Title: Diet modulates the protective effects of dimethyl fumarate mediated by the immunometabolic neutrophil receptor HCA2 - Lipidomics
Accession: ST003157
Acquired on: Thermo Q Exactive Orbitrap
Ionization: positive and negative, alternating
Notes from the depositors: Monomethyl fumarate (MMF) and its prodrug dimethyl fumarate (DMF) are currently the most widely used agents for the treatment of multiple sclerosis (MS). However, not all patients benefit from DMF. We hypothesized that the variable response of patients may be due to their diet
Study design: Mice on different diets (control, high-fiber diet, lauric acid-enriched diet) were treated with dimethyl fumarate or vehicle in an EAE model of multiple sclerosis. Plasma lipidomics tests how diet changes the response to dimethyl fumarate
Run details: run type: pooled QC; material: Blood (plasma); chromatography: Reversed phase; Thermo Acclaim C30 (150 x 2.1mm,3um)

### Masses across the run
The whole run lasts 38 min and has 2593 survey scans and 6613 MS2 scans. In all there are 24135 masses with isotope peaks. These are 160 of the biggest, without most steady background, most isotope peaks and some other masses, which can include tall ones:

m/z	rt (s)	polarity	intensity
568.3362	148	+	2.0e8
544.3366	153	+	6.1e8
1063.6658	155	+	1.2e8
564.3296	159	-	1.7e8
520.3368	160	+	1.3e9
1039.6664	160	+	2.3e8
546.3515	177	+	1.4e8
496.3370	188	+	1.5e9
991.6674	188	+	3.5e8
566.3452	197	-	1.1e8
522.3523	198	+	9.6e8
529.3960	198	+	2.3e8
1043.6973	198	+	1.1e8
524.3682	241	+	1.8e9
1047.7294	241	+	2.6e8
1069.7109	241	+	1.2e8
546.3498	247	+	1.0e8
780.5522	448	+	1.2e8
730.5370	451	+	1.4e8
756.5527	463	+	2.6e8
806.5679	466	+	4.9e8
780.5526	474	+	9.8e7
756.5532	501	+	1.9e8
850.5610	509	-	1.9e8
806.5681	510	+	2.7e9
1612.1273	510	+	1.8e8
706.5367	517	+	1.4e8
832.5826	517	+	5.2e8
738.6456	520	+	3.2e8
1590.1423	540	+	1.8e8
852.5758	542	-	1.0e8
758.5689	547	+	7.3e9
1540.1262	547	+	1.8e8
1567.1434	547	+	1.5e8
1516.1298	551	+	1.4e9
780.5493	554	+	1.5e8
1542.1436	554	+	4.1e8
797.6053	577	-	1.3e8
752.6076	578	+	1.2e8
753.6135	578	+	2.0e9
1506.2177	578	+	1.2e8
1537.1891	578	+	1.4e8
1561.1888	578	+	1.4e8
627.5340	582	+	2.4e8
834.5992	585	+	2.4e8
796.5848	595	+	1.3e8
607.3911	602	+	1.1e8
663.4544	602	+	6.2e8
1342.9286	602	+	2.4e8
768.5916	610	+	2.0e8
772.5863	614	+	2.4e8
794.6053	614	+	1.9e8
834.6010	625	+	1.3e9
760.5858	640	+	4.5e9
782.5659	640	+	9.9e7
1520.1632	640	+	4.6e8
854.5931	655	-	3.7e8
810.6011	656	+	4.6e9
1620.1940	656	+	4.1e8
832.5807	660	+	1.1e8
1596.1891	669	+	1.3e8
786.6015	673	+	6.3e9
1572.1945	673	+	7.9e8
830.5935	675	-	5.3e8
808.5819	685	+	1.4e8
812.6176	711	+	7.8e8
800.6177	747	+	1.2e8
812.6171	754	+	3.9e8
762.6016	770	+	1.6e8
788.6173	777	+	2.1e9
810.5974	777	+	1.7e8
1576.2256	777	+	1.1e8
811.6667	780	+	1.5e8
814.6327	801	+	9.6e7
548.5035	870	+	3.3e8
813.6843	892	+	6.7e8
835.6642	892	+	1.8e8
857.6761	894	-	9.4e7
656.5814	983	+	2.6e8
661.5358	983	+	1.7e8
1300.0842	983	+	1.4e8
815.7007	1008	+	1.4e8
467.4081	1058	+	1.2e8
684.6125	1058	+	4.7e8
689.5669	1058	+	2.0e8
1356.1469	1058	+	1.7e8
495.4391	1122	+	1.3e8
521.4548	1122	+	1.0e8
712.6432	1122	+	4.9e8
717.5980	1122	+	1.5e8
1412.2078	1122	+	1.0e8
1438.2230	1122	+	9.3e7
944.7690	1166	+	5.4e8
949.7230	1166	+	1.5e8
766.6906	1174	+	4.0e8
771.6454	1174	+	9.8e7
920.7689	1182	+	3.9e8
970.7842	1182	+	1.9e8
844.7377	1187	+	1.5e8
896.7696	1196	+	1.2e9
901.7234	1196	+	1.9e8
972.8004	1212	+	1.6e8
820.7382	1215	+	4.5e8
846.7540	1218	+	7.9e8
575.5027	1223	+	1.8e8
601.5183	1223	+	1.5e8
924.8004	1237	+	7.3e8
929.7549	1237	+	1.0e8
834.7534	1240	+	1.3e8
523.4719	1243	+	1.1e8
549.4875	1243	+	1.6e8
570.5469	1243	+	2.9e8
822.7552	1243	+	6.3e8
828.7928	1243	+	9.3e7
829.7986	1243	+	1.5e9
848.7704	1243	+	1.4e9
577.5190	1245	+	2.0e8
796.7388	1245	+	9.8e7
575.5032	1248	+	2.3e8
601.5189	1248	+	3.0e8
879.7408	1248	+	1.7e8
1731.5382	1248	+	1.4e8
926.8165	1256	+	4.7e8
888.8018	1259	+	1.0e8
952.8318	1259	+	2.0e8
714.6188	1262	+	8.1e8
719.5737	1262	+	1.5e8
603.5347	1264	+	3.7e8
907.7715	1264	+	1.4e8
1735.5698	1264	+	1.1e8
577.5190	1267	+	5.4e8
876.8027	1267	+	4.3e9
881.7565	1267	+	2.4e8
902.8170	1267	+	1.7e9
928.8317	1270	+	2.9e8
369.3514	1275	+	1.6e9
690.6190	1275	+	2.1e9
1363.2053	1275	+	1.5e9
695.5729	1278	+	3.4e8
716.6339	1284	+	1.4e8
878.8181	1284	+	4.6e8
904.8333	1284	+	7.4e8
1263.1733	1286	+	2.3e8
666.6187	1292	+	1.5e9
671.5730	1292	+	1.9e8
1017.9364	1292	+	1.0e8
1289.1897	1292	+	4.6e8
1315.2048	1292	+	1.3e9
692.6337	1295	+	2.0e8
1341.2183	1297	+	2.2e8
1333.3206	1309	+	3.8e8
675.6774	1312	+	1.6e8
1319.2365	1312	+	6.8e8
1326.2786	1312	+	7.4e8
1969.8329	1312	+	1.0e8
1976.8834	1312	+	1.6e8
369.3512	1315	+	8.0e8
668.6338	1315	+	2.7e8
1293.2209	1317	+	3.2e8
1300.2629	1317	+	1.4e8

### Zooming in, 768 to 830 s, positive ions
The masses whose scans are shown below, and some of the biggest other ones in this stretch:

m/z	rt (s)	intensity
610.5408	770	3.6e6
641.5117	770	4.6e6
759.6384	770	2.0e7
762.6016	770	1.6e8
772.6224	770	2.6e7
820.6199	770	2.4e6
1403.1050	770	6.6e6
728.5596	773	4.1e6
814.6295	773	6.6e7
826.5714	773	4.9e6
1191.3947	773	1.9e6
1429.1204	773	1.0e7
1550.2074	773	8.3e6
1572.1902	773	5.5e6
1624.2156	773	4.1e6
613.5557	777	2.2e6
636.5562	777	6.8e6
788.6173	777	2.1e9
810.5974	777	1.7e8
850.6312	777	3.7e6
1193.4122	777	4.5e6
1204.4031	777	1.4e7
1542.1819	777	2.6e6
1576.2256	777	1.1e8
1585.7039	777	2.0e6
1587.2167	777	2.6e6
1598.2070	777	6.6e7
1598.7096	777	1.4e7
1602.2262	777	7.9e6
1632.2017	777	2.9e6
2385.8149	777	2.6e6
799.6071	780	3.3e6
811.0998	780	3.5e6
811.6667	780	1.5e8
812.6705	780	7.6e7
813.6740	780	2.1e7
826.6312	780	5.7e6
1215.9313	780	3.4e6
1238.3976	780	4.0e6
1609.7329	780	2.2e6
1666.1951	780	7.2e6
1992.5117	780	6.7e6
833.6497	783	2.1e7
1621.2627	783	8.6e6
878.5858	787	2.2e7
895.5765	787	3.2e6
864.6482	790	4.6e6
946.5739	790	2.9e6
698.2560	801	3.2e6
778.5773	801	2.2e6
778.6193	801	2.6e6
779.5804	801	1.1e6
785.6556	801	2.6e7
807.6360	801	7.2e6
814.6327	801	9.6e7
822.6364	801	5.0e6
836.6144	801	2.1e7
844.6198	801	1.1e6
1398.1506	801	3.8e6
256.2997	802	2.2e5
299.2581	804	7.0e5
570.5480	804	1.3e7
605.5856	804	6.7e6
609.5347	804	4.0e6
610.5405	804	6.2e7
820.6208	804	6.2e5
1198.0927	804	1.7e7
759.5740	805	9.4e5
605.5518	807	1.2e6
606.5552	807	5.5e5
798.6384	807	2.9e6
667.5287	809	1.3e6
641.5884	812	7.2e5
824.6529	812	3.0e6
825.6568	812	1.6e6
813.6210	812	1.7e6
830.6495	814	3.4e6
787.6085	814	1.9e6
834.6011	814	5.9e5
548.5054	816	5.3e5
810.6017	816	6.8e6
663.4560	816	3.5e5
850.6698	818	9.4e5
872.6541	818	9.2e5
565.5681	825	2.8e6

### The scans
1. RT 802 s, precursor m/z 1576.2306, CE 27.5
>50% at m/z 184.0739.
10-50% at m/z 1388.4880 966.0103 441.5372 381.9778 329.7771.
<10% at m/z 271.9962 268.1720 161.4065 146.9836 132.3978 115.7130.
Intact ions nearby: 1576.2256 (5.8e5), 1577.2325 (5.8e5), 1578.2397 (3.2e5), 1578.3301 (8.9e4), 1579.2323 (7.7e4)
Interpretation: Probably PC 36:1, C44H86NO8P, as [2M+H]+. This ion alone may not settle the call.
Annotated peaks:
  268.1720 C18H22NO+
  184.0739 C5H15NO4P+
  146.9836 C4H4O4P+

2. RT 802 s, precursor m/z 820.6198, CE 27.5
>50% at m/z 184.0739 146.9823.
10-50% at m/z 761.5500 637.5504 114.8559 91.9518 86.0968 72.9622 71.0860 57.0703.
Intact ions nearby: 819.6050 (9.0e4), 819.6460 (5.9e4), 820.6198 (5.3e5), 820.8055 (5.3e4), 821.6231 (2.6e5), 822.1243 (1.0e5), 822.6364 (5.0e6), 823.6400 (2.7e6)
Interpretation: Likely formula C48H86NO7P ([M+H]+, ion C48H87NO7P+). Class: Glycerophospholipids. This scan alone may not settle the call.
Annotated peaks:
  761.5500 C45H78O7P+ loss of C3H9N
  184.0739 C5H15NO4P+
  86.0968 C5H12N+
  71.0860 C5H11+
  57.0703 C4H9+

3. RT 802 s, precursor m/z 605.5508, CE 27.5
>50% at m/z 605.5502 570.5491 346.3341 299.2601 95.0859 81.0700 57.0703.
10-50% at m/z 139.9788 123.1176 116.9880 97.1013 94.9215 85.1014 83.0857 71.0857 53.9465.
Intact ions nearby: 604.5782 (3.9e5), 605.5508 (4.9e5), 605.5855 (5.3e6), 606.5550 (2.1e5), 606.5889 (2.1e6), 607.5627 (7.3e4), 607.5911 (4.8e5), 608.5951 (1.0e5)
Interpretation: Likely formula C39H74O5 ([M+H-H2O]+, ion C39H73O4+). This scan alone may not settle the call. The spectrum may be mixed.
Annotated peaks:
  605.5502 C39H73O4+ precursor
  299.2601 C18H35O3+
  123.1176 C9H15+
  97.1013 C7H13+
  95.0859 C7H11+
  85.1014 C6H13+
  83.0857 C6H11+
  81.0700 C6H9+
  71.0857 C5H11+
  57.0703 C4H9+

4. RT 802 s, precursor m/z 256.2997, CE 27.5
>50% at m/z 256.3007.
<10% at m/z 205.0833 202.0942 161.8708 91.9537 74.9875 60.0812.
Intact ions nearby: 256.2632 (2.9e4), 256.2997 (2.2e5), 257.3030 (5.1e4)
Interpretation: The ion is C17H38N+.

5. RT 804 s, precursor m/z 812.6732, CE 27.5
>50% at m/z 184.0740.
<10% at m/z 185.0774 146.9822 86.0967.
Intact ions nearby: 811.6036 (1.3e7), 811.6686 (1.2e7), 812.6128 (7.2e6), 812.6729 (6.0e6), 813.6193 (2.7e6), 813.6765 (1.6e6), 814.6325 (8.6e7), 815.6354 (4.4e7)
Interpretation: Probably SM 42:3;O2, C47H91N2O6P, as [M+H]+. The selected precursor is its M+1 isotope peak. The spectrum may be mixed.

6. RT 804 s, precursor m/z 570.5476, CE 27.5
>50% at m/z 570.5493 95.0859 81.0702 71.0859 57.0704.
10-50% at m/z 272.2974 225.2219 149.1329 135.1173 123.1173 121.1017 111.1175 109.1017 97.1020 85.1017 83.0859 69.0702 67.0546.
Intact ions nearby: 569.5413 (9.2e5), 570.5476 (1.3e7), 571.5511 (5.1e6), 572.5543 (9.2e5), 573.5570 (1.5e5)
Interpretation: Candidate ion formulas, none certain: C35H72NO4+ 0.68. If C35H72NO4+: fragment formulas: 272.2974 C17H38NO+, 225.2219 C15H29O+, 149.1329 C11H17+, 135.1173 C10H15+, 123.1173 C9H15+, 121.1017 C9H13+, 111.1175 C8H15+, 109.1017 C8H13+, 97.1020 C7H13+, 95.0859 C7H11+, 85.1017 C6H13+, 83.0859 C6H11+, 81.0702 C6H9+, 71.0859 C5H11+, 69.0702 C5H9+, 67.0546 C5H7+, 57.0704 C4H9+.

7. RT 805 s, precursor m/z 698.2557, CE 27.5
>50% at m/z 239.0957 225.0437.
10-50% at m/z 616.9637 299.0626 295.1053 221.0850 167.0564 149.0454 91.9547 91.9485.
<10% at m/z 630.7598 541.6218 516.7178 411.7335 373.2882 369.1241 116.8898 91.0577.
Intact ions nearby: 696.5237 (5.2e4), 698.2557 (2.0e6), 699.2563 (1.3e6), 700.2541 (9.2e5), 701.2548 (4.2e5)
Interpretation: Likely siloxane background ion.

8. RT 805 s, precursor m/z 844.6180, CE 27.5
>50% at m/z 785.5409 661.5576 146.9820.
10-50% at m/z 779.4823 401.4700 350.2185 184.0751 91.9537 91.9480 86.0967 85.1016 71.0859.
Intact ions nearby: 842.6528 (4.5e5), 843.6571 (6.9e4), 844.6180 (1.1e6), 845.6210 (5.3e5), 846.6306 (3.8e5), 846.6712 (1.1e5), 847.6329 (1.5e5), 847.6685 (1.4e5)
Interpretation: Likely formula C48H88NO7P ([M+Na]+, ion C48H88NNaO7P+).
Annotated peaks:
  146.9820 C2H5NaO4P+
  86.0967 C5H12N+
  85.1016 C6H13+
  71.0859 C5H11+

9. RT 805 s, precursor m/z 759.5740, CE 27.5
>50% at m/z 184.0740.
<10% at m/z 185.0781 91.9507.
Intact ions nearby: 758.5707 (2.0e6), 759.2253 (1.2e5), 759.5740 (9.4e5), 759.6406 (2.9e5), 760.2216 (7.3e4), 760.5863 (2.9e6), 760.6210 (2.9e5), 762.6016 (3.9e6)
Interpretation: Probably PC 34:2, C42H80NO8P, as [M+H]+. The selected precursor is its M+1 isotope peak.

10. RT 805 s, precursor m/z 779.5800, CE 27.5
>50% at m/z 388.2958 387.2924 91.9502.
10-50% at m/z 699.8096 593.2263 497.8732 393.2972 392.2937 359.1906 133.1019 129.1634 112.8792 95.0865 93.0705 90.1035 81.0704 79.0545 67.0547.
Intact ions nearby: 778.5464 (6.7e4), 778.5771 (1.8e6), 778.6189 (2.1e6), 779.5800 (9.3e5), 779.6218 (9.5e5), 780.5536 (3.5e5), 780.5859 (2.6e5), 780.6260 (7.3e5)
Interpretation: Best ion formula, uncertain: C45H81NO7P+. Class: Glycerophospholipids. The selected precursor is its M+1 isotope peak. The spectrum may be mixed.

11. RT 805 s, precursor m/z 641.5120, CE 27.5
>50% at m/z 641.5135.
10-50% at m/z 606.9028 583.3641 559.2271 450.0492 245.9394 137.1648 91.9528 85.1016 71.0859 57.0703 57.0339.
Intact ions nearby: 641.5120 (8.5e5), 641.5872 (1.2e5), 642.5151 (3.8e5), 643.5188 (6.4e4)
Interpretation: Small ions: 85.1016 C6H13+, 71.0859 C5H11+, 57.0703 C4H9+, 57.0339 C3H5O+.

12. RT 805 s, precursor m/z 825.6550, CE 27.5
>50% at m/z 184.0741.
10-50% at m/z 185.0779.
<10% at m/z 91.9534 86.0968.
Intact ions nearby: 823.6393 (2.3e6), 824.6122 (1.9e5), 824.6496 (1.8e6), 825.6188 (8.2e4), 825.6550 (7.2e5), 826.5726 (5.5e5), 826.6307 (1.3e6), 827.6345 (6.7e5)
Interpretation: Probably PC O-40:4, C48H90NO7P, as [M+H]+. The selected precursor is its M+1 isotope peak.

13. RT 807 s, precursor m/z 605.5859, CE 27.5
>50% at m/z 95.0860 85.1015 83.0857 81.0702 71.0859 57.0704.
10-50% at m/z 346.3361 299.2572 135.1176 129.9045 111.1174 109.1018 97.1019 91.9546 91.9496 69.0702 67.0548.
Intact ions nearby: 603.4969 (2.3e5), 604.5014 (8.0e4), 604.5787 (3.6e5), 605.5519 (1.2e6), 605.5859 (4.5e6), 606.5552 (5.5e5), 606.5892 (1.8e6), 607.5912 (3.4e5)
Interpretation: Candidate ion formulas, none certain: C40H77O3+ 0.86. If right, neutral C40H76O3, [M+H]+. If C40H77O3+: assigned product ions: 299.2572 C18H35O3+, 135.1176 C10H15+, 111.1174 C8H15+, 109.1018 C8H13+, 97.1019 C7H13+, 95.0860 C7H11+, 85.1015 C6H13+, 83.0857 C6H11+, 81.0702 C6H9+, 71.0859 C5H11+, 69.0702 C5H9+, 67.0548 C5H7+, 57.0704 C4H9+.

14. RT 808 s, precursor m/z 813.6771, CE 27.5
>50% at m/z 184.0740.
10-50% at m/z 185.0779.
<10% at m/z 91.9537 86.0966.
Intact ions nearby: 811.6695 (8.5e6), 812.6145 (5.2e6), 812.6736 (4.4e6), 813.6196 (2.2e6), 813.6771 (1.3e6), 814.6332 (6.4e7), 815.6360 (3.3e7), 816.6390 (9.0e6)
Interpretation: Best ion formula, uncertain: C47H94N2O6P+. This scan alone may not settle the call. The spectrum may be mixed.
Annotated peaks:
  184.0740 C5H15NO4P+

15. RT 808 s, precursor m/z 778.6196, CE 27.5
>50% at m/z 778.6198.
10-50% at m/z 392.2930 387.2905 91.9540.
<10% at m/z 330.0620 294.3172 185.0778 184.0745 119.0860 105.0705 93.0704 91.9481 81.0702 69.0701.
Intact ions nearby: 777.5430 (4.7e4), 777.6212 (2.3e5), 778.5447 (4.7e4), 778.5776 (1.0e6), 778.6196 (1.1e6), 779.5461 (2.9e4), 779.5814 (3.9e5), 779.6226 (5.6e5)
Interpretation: Probably PC 35:0, C43H86NO8P, as [M+H]+. The selected precursor is its M+2 isotope peak. The spectrum may be mixed.

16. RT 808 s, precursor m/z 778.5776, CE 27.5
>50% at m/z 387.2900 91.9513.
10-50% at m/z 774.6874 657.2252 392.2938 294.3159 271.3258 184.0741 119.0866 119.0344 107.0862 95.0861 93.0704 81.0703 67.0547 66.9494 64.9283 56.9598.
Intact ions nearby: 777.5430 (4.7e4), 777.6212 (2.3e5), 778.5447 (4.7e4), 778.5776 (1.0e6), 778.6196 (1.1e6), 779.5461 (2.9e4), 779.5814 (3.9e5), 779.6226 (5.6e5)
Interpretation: Best ion formula, uncertain: C45H81NO7P+. Class: Glycerophospholipids. The spectrum may be mixed.
Annotated peaks:
  387.2900 C25H39O3+
  294.3159 C20H40N+
  184.0741 C5H15NO4P+
  119.0866 C9H11+
  119.0344 C4H7O4+
  107.0862 C8H11+
  95.0861 C7H11+
  93.0704 C7H9+
  81.0703 C6H9+
  67.0547 C5H7+

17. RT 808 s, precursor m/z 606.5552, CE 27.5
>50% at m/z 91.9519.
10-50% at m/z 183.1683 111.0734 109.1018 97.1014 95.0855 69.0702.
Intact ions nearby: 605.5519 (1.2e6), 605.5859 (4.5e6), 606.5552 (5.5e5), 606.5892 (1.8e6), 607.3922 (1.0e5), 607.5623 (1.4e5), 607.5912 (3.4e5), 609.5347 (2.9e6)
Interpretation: Best ion formula, uncertain: C39H73O4+. The selected precursor is its M+1 isotope peak. The spectrum may be mixed.

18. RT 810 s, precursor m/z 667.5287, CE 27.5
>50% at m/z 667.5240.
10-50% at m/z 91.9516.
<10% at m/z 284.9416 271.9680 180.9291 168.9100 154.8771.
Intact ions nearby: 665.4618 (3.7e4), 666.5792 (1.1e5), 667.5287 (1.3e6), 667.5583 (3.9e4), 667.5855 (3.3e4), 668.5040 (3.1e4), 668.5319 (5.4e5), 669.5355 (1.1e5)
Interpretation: Likely inorganic or metal-containing ion.

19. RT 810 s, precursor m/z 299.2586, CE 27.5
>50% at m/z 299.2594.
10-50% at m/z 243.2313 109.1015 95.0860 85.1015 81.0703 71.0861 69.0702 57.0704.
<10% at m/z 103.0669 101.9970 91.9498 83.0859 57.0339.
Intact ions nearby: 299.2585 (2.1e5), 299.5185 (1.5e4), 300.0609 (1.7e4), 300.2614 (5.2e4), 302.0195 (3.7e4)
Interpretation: Probably MG 15:0, C18H36O4, as [M+H-H2O]+.
Annotated peaks:
  299.2594 C18H35O3+ precursor
  243.2313 C15H31O2+ loss of C3H4O
  109.1015 C8H13+
  95.0860 C7H11+
  85.1015 C6H13+
  83.0859 C6H11+
  81.0703 C6H9+
  71.0861 C5H11+
  69.0702 C5H9+
  57.0704 C4H9+
  57.0339 C3H5O+

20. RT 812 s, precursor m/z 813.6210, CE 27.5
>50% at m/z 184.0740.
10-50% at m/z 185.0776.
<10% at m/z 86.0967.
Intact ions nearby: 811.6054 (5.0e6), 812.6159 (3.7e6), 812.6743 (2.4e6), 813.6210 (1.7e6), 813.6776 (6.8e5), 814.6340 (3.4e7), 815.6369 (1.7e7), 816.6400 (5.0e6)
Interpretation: Lipid PC 38:3 (C46H86NO8P, [M+H]+); chains and positions are not fixed. The selected precursor is its M+1 isotope peak.

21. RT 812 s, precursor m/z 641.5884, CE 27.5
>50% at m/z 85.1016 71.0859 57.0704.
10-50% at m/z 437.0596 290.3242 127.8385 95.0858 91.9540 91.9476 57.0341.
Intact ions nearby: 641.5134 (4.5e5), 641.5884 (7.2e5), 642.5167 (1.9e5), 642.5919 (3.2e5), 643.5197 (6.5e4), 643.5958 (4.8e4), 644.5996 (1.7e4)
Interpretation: Candidate ion formulas, none certain: C43H77O3+ 0.55. If right, neutral C43H76O3, [M+H]+. If C43H77O3+: peaks explained: 95.0858 C7H11+, 85.1016 C6H13+, 71.0859 C5H11+, 57.0704 C4H9+, 57.0341 C3H5O+.

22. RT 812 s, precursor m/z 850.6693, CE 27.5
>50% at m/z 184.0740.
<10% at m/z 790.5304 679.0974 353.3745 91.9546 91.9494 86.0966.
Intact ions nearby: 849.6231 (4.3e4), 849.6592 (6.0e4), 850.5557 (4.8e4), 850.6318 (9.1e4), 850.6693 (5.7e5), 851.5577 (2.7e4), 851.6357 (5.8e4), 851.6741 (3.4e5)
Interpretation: [M+H]+ of PC O-42:5, C50H92NO7P (rule-based lipid annotation). Only the total of carbons and double bonds is known.
Annotated peaks:
  184.0740 C5H15NO4P+

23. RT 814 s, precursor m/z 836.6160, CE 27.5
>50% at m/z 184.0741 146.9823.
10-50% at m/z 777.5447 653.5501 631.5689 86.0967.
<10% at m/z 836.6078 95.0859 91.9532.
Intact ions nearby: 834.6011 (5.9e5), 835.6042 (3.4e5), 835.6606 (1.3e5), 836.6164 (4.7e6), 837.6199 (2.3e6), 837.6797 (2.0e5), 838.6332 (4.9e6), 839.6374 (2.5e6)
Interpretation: Best ion formula, uncertain: C46H88NNaO8P+. Class: Glycerophospholipids.
Annotated peaks:
  836.6078 C46H88NNaO8P+ precursor
  777.5447 C43H79NaO8P+ loss of C3H9N
  146.9823 C2H5NaO4P+
  95.0859 C7H11+
  86.0967 C5H12N+

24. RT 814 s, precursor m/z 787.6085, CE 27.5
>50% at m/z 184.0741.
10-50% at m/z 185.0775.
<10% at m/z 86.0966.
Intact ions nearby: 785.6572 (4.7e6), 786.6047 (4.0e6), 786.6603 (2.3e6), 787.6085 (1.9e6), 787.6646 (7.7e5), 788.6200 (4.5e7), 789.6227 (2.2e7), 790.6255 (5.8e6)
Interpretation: The ion is C44H85NO8P+. Class: Glycerophospholipids. The selected precursor is its M+1 isotope peak.

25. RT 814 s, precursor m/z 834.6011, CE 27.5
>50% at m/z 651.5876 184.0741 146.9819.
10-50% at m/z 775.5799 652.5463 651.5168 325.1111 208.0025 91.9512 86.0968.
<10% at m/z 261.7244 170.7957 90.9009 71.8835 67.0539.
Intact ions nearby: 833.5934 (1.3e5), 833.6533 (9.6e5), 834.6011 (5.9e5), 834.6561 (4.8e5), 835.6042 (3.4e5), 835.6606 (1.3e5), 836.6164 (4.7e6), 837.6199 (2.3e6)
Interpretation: Probably PC 40:6, C48H84NO8P, as [M+H]+.
Annotated peaks:
  651.5876 C41H80O3P+
  184.0741 C5H15NO4P+
  86.0968 C5H12N+
  67.0539 C5H7+

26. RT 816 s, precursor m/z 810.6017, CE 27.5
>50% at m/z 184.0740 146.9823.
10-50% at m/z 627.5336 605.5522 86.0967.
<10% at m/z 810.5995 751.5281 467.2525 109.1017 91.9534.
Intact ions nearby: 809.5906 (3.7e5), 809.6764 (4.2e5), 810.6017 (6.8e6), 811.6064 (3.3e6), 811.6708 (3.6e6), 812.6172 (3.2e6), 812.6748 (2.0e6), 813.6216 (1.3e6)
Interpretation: A weak lead: PC 38:4, C46H84NO8P, [M+H]+. This spectrum alone may not be enough to confirm it.
Annotated peaks:
  810.5995 C46H85NO8P+ precursor
  751.5281 C43H76O8P+ loss of C3H9N
  605.5522 C39H73O4+
  184.0740 C5H15NO4P+
  86.0967 C5H12N+

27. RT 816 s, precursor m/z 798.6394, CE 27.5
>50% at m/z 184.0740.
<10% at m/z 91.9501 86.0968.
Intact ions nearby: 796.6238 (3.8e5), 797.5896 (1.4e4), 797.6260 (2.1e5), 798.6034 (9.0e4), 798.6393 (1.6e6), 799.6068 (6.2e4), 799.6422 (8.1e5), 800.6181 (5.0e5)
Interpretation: [M+H]+ of PC O-38:3, C46H88NO7P (rule-based lipid annotation).
Annotated peaks:
  184.0740 C5H15NO4P+

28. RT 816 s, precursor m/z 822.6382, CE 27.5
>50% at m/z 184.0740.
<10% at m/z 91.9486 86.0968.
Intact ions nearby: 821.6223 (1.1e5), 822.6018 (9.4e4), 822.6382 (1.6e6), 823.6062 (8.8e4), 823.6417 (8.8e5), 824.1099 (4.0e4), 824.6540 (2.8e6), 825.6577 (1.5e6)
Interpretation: Elutes with scan 8, and the two masses fit one molecule, C48H88NO7P, as [M+Na]+ there and [M+H]+ here. Level 3: PC O-40:5 | C48H88NO7P | [M+H]+. Only the total of carbons and double bonds is known.
Annotated peaks:
  184.0740 C5H15NO4P+
  86.0968 C5H12N+

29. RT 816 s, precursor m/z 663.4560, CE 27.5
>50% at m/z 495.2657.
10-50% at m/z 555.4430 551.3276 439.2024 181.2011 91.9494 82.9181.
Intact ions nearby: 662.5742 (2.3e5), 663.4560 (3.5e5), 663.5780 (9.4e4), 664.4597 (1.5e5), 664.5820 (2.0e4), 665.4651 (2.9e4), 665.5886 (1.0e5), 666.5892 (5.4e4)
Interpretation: Likely Tris(2,4-di-tert-butylphenyl)phosphate, CC(C)(C)c1ccc(OP(=O)(Oc2ccc(C(C)(C)C)cc2C(C)(C)C)Oc2ccc(C(C)(C)C)cc2C(C)(C)C)c(C(C)(C)C)c1 or a close isomer (C42H63O4P, [M+H]+).
Ranked candidates for C42H63O4P [M+H]+:
  Tris(2,4-di-tert-butylphenyl)phosphate, CC(C)(C)c1ccc(OP(=O)(Oc2ccc(C(C)(C)C)cc2C(C)(C)C)Oc2ccc(C(C)(C)C)cc2C(C)(C)C)c(C(C)(C)C)c1: 0.38
  tris(3,5-ditert-butylphenyl) phosphate, CC(C)(C)c1cc(OP(=O)(Oc2cc(C(C)(C)C)cc(C(C)(C)C)c2)Oc2cc(C(C)(C)C)cc(C(C)(C)C)c2)cc(C(C)(C)C)c1: 0.04
  other: 0.58
Annotated peaks:
  551.3276 C34H48O4P+
  495.2657 C30H40O4P+
  439.2024 C26H32O4P+

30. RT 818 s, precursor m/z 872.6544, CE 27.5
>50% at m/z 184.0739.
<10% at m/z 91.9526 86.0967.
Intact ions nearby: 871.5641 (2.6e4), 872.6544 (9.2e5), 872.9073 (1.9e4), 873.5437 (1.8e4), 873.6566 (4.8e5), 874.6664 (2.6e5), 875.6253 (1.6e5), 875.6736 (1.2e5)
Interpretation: Elutes with scan 22, and the two masses fit one molecule, C50H92NO7P, as [M+H]+ there and [M+Na]+ here. Without that clue: Probably PC O-44:8, C52H90NO7P, as [M+H]+. This scan alone may not settle the call.
Annotated peaks:
  184.0739 C5H15NO4P+
  86.0967 C5H12N+

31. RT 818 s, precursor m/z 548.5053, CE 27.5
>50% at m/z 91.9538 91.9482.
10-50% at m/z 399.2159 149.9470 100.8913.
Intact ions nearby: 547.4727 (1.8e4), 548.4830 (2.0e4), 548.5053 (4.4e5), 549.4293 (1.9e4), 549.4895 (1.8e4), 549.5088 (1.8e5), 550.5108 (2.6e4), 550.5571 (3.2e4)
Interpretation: Likely inorganic or metal-containing ion.

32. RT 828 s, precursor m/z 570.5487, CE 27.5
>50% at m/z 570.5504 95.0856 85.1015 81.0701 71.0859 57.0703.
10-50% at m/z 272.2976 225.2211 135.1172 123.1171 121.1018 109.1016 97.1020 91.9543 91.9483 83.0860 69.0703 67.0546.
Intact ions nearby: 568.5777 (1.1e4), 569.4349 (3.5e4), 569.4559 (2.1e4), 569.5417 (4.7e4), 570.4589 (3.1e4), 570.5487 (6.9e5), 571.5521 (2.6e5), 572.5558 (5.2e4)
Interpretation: Small ions: 135.1172 C10H15+, 123.1171 C9H15+, 121.1018 C9H13+, 109.1016 C8H13+, 97.1020 C7H13+, 95.0856 C7H11+, 85.1015 C6H13+, 83.0860 C6H11+, 81.0701 C6H9+, 71.0859 C5H11+, 69.0703 C5H9+, 67.0546 C5H7+, 57.0703 C4H9+. Candidate ion formulas, none certain: C35H72NO4+ 0.34.

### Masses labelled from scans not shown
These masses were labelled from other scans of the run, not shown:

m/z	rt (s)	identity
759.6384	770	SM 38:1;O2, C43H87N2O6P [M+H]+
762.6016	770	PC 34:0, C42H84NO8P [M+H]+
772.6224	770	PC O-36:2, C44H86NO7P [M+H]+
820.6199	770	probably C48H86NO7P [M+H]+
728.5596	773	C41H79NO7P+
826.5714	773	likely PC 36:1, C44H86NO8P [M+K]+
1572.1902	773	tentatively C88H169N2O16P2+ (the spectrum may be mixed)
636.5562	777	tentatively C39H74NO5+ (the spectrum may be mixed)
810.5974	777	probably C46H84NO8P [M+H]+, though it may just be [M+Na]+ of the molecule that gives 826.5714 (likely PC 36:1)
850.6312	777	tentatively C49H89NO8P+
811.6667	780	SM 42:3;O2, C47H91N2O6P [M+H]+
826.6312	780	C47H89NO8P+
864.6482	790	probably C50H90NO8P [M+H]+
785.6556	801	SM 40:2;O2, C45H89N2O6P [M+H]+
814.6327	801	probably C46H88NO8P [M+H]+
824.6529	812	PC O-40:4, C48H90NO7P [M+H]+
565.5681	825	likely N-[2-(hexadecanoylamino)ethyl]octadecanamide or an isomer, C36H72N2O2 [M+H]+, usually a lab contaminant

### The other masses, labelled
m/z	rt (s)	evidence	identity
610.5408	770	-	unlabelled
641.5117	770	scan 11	unlabelled
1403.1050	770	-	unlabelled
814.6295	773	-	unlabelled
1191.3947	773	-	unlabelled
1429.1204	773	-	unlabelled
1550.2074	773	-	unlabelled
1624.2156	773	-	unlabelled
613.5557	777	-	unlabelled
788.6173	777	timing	probably [M+H]+ of the molecule that gives 826.5714 (likely PC 36:1)
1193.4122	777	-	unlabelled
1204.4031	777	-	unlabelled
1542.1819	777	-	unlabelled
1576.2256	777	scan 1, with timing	probably [2M+H]+ of the molecule that gives 826.5714 (likely PC 36:1)
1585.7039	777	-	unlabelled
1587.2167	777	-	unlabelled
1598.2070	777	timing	probably [2M+Na]+ of the molecule that gives 826.5714 (likely PC 36:1)
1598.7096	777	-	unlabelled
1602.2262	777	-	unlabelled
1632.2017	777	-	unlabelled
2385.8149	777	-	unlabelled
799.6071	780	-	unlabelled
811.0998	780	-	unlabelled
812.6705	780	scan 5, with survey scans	probably an isotope peak of 811.6667
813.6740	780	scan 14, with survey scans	probably an isotope peak of 811.6667, and not the ion that its scan alone suggests
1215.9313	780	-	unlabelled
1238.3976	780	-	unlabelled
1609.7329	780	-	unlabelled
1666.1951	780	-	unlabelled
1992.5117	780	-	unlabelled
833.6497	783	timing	probably [M+Na]+ of the molecule that gives 811.6667 (SM 42:3;O2)
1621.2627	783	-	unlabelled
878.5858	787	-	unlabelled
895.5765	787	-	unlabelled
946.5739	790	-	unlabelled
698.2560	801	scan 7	probably a siloxane background ion
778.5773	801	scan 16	tentatively C45H81NO7P+ (the spectrum may be mixed)
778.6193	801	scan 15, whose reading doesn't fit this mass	unlabelled
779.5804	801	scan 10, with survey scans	probably an isotope peak of 778.5773
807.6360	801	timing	probably [M+Na]+ of the molecule that gives 785.6556 (SM 40:2;O2)
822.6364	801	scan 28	PC O-40:5, C48H88NO7P [M+H]+
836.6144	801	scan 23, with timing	probably [M+Na]+ of the molecule that gives 814.6327 (C46H88NO8P)
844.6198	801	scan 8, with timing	probably [M+Na]+ of the molecule that gives 822.6364 (PC O-40:5)
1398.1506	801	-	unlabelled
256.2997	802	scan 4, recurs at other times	probably C17H38N+ (perhaps background, or a peak's tail)
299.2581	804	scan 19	likely MG 15:0, C18H36O4 [M+H-H2O]+
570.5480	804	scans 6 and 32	unlabelled
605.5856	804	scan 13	unlabelled
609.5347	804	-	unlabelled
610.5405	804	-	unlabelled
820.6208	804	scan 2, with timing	probably C48H86NO7P [M+H]+, though it may just be [M+Na]+ of the molecule that gives 798.6384 (PC O-38:3)
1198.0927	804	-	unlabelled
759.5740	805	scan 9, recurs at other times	perhaps an isotope peak of C42H81NO8P+ (perhaps background, or a peak's tail)
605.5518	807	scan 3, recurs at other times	probably C39H74O5 [M+H-H2O]+ (the spectrum may be mixed) (perhaps background, or a peak's tail)
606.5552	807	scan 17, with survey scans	probably an isotope peak of 605.5518
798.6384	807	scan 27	PC O-38:3, C46H88NO7P [M+H]+
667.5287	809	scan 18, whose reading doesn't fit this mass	unlabelled
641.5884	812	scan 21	unlabelled
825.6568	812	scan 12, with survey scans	probably an isotope peak of 824.6529
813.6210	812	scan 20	perhaps an isotope peak of C46H87NO8P+
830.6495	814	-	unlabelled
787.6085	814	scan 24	perhaps an isotope peak of C44H85NO8P+
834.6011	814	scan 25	likely PC 40:6, C48H84NO8P [M+H]+
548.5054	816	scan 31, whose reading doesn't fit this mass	unlabelled
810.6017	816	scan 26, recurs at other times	tentatively PC 38:4, C46H84NO8P [M+H]+ (perhaps background, or a peak's tail)
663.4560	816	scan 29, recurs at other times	likely Tris(2,4-di-tert-butylphenyl)phosphate or an isomer, C42H63O4P [M+H]+, usually a lab contaminant (perhaps background, or a peak's tail)
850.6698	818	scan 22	PC O-42:5, C50H92NO7P [M+H]+
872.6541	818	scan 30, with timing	likely PC O-44:8, C52H90NO7P [M+H]+, though it may just be [M+Na]+ of the molecule that gives 850.6698 (PC O-42:5)

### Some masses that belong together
- At 773 s, 4 masses probably come from one molecule, likely PC 36:1 (C44H86NO8P): 826.5714 [M+K]+, 788.6173 [M+H]+, 1576.2256 [2M+H]+ and 1598.2070 [2M+Na]+.
- At 780 s, 2 masses probably come from one molecule, SM 42:3;O2 (C47H91N2O6P): 811.6667 [M+H]+ and 833.6497 [M+Na]+.
- At 801 s, 2 masses probably come from one molecule, PC O-40:5 (C48H88NO7P): 822.6364 [M+H]+ and 844.6198 [M+Na]+.
- At 801 s, 2 masses probably come from one molecule, SM 40:2;O2 (C45H89N2O6P): 785.6556 [M+H]+ and 807.6360 [M+Na]+.
- At 801 s, 2 masses probably come from one molecule, C46H88NO8P: 814.6327 [M+H]+ and 836.6144 [M+Na]+.